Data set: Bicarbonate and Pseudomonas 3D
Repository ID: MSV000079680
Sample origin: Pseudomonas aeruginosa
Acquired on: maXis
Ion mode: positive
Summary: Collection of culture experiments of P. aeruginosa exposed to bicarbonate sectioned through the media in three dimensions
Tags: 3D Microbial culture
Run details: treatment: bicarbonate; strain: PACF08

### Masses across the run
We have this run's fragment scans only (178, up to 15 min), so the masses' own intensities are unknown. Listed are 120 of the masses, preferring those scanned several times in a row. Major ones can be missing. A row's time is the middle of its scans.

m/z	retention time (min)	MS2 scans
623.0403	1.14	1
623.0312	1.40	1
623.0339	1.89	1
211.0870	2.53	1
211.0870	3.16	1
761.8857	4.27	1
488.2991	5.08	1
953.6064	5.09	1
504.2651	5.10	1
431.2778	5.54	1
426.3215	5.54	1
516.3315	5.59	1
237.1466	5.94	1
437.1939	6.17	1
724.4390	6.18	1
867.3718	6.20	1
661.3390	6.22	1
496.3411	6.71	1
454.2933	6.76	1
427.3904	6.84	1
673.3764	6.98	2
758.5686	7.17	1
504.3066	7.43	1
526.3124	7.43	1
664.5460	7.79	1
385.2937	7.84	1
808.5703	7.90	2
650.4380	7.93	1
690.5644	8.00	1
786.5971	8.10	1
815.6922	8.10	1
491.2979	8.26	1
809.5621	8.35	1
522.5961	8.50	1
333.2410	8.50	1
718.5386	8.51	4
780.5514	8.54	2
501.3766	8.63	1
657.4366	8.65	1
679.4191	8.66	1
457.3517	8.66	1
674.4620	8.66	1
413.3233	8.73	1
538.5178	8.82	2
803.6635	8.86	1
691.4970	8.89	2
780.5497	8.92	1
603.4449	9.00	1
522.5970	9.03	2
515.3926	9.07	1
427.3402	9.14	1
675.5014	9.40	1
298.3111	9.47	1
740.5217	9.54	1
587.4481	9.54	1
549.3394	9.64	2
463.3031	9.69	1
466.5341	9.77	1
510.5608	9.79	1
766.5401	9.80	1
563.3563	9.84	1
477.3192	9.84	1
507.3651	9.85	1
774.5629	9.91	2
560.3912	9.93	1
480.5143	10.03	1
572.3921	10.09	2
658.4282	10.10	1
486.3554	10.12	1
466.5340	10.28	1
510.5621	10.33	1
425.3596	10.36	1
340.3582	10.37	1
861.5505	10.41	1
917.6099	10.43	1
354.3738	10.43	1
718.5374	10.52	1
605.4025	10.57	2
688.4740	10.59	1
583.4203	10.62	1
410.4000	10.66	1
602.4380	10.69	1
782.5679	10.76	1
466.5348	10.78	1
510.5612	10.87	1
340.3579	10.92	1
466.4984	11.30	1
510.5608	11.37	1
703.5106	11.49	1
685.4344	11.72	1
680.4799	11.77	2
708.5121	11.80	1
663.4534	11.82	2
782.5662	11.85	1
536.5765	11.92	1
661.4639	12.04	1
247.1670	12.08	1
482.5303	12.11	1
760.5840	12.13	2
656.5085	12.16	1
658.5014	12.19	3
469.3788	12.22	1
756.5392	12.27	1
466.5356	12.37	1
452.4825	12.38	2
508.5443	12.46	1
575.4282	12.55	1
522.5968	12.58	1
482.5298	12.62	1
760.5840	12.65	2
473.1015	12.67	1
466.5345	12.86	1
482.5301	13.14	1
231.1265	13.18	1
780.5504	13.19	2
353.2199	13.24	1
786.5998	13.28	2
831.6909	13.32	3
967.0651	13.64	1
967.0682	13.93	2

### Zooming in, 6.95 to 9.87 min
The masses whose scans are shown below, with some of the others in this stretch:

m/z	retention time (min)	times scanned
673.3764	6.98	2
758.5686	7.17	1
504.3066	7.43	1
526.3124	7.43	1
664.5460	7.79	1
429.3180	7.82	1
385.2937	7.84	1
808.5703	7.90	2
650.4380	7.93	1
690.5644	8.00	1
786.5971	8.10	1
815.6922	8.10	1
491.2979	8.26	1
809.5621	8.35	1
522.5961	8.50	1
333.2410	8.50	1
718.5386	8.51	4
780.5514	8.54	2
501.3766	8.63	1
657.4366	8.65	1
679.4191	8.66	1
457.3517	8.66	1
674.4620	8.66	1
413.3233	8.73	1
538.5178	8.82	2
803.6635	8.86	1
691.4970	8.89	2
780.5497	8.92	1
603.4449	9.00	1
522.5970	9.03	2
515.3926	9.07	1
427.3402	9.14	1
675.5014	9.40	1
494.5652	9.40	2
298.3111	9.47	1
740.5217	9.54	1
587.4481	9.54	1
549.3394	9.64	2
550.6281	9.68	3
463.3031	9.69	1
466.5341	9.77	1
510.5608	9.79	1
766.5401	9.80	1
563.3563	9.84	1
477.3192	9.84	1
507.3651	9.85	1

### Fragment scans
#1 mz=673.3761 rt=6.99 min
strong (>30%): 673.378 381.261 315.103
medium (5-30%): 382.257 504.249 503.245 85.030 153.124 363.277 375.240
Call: Ion formula probably C32H58NaO13+. This scan alone may not settle the call.

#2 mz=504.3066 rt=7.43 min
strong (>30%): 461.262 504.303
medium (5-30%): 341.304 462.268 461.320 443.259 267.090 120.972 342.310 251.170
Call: Probably LPE 18:0, C23H48NO7P, as [M+Na]+. Estimated probability 0.82.
Peak formulas, by exact mass: 341.304: C21H41O3+ | 461.262: C21H43NaO7P+ | 504.303: C23H48NNaO7P+ (precursor)

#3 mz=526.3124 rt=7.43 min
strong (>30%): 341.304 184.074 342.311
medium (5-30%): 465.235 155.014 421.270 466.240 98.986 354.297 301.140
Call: Tentatively the lipid LPS 18:0 (C24H48NO9P, [M+H]+). Estimated probability 0.58.
Peak formulas, by exact mass: 184.074: C5H15NO4P+ | 301.140: C11H26O7P+ | 341.304: C21H41O3+ | 354.297: C21H40NO3+ | 421.270: C21H42O6P+

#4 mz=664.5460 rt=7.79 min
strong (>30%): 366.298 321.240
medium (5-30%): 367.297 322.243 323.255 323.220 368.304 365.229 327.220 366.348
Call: Ion formula probably C40H74NO6+. This scan alone may not settle the call. Estimated probability 0.73.
Peak formulas, by exact mass: 321.240: C20H33O3+ | 323.220: C19H31O4+ | 323.255: C20H35O3+ | 366.298: C22H40NO3+

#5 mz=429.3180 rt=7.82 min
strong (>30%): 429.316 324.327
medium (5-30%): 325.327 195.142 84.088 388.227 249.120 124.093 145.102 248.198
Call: Unknown.

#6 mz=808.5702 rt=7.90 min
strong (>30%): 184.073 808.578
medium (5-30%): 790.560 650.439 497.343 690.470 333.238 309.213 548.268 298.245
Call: Ion formula probably C42H83NO11P+. Estimated probability 0.84. Class: Glycerophospholipids.
Peak formulas, by exact mass: 184.073: C5H15NO4P+ | 497.343: C28H49O7+ | 650.439: C33H65NO9P+ | 690.470: C36H69NO9P+ | 790.560: C42H81NO10P+ | 808.578: C42H83NO11P+ (precursor)
Structure candidates, most likely first: CCCCCCCCCCCCCCCC(=O)OCC(COP(=O)([O-])OCC[N+](C)(C)C)OC(=O)CCCCCCCC1OOC(CCCCCCCC)O1 as [M+H]+: 0.38 | CCCCCCCCCCCCCCCC(=O)OCC(COP(=O)(O)OCC[N+](C)(C)C)OC(=O)CCCCCCCC1OOOC1CCCCCCCC as [M]+: 0.07 | none of these: 0.55

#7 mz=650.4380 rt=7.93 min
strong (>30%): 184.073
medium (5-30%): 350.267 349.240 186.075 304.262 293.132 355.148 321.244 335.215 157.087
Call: Probably PC 25:1;O, C33H64NO9P, as [M+H]+. Estimated probability 0.75.
Peak formulas, by exact mass: 184.073: C5H15NO4P+ | 304.262: C20H34NO+ | 349.240: C24H31NO+• | 350.267: C21H36NO3+

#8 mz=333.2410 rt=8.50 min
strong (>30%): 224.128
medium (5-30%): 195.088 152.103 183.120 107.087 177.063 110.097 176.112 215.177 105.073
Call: Ion formula probably C21H33O3+. The call may need more than this one scan. Some main peaks are unassigned, so the spectrum may be mixed.

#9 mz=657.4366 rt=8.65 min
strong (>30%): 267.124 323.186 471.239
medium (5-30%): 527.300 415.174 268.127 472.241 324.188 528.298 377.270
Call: [M+H]+ of C39H60O8; best candidate, uncertain: CC(C)(C)c1cc(CCC(=O)OCC(CO)(CO)COC(=O)CCc2cc(C(C)(C)C)c(O)c(C(C)(C)C)c2)cc(C(C)(C)C)c1O. Estimated probability 0.60. Class: Benzene and substituted derivatives.
Peak formulas, by exact mass: 267.124: C14H19O5+ | 323.186: C18H27O5+ | 377.270: C23H37O4+ | 415.174: C23H27O7+ | 471.239: C27H35O7+ | 527.300: C31H43O7+
Structure candidates for C39H60O8 [M+H]+, most likely first: CC(C)(C)c1cc(CCC(=O)OCC(CO)(CO)COC(=O)CCc2cc(C(C)(C)C)c(O)c(C(C)(C)C)c2)cc(C(C)(C)C)c1O: 0.60 | CC(C)(C)c1cc(CCC(=O)OCC(C)(COC(=O)CCc2cc(C(C)(C)C)c(O)c(C(C)(C)C)c2)C(O)O)cc(C(C)(C)C)c1O: 0.07 | none of these: 0.33

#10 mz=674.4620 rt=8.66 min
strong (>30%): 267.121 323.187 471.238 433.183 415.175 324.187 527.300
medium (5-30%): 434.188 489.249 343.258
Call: Appears at about the same time as scan 9, and together they fit one molecule, C39H60O8, as [M+H]+ there and [M+NH4]+ here. The ion is then C39H64NO8+.
Peak formulas, by exact mass: 267.121: C14H19O5+ | 323.187: C18H27O5+ | 324.187: C25H24+• | 433.183: C23H29O8+ | 489.249: C27H37O8+

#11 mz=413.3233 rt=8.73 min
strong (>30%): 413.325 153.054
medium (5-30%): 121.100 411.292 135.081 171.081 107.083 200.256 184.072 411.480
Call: By mass alone: 135.081 C9H11O+.

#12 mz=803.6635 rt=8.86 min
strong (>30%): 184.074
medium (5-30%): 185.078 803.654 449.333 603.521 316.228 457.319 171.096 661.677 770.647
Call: Probably SM 40:1;O3, C45H91N2O7P, as [M+H]+. Estimated probability 0.75.
Peak formulas, by exact mass: 184.074: C5H15NO4P+ | 316.228: C20H30NO2+ | 803.654: C45H92N2O7P+ (precursor)

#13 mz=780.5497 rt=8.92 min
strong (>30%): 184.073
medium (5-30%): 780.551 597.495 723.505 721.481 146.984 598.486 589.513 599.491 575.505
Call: Tentatively the lipid PC 36:5 (C44H78NO8P, [M+H]+). Estimated probability 0.58.
Peak formulas, by exact mass: 146.984: C4H4O4P+ | 184.073: C5H15NO4P+ | 721.481: C41H70O8P+ | 780.551: C44H79NO8P+ (precursor)

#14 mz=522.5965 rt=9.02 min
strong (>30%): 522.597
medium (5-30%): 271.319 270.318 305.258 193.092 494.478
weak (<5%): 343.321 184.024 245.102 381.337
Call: Ion formula probably C36H76N+.

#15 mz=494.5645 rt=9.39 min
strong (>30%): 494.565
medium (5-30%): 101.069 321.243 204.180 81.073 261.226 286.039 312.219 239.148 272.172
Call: Ion formula probably C34H72N+. This scan alone may not settle the call.

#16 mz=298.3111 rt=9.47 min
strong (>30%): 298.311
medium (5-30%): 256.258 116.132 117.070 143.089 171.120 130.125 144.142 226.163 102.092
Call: Ion formula probably C19H40NO+. Some main peaks are unassigned, so the spectrum may be mixed.

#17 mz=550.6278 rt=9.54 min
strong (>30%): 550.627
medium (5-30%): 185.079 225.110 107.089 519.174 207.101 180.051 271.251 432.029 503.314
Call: Ion formula probably C38H80N+.

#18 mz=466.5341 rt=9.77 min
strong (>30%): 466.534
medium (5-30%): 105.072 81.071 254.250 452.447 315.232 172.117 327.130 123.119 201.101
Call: Ion formula probably C32H68N+.

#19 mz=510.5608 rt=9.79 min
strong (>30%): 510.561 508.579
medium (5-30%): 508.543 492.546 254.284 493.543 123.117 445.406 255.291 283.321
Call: Ion formula probably C34H72NO+. This scan alone may not settle the call.

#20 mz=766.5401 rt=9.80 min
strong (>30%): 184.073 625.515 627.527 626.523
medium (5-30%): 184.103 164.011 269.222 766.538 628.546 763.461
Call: The ion is C43H77NO8P+.

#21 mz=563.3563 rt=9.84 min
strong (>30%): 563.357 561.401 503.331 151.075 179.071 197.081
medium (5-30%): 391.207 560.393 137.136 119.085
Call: By mass alone: 119.085 C9H11+.

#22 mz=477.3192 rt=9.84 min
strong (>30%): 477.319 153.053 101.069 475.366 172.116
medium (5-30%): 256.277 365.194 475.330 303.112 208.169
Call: Not annotated.

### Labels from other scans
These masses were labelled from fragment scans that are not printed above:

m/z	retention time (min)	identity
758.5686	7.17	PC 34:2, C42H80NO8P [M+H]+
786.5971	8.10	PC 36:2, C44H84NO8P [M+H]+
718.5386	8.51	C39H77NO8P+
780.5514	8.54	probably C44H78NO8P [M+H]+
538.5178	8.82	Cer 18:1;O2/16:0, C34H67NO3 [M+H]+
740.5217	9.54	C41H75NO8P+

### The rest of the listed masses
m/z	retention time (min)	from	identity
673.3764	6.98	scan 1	tentatively C32H58NaO13+
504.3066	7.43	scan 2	likely LPE 18:0, C23H48NO7P [M+Na]+
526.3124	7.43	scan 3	tentatively LPS 18:0, C24H48NO9P [M+H]+
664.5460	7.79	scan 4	tentatively C40H74NO6+
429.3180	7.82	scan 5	not assigned
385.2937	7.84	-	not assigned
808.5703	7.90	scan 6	tentatively C42H83NO11P+
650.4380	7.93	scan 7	likely PC 25:1;O, C33H64NO9P [M+H]+
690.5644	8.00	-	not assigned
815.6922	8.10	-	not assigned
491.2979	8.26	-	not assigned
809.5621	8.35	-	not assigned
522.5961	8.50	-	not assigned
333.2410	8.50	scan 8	tentatively C21H33O3+ (the spectrum may be mixed)
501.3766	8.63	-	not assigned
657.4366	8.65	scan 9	tentatively CC(C)(C)c1cc(CCC(=O)OCC(CO)(CO)COC(=O)CCc2cc(C(C)(C)C)c(O)c(C(C)(C)C)c2)cc(C(C)(C)C)c1O, C39H60O8 [M+H]+, usually a lab contaminant
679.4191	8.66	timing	probably [M+Na]+ of the molecule that gives 657.4366 (C39H60O8), usually a lab contaminant
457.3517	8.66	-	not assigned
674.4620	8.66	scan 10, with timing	probably [M+NH4]+ of the molecule that gives 657.4366 (C39H60O8), usually a lab contaminant
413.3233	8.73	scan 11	not assigned
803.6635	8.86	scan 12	likely SM 40:1;O3, C45H91N2O7P [M+H]+
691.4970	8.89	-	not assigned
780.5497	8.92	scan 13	tentatively PC 36:5, C44H78NO8P [M+H]+
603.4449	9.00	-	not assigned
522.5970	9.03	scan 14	tentatively C36H76N+
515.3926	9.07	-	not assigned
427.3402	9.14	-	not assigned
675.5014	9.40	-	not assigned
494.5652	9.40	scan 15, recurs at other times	tentatively C34H72N+ (perhaps background, or a peak's tail)
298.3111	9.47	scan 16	tentatively C19H40NO+ (the spectrum may be mixed)
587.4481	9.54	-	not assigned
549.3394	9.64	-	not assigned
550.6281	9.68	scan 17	tentatively C38H80N+
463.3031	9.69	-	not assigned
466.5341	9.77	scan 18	tentatively C32H68N+
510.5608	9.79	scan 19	tentatively C34H72NO+
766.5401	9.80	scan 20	probably C43H77NO8P+
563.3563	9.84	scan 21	not assigned
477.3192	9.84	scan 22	not assigned
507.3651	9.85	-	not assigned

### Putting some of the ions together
- At 8.65 min, 3 masses probably come from one molecule, tentatively CC(C)(C)c1cc(CCC(=O)OCC(CO)(CO)COC(=O)CCc2cc(C(C)(C)C)c(O)c(C(C)(C)C)c2)cc(C(C)(C)C)c1O (C39H60O8), usually a lab contaminant: 657.4366 [M+H]+, 679.4191 [M+Na]+ and 674.4620 [M+NH4]+.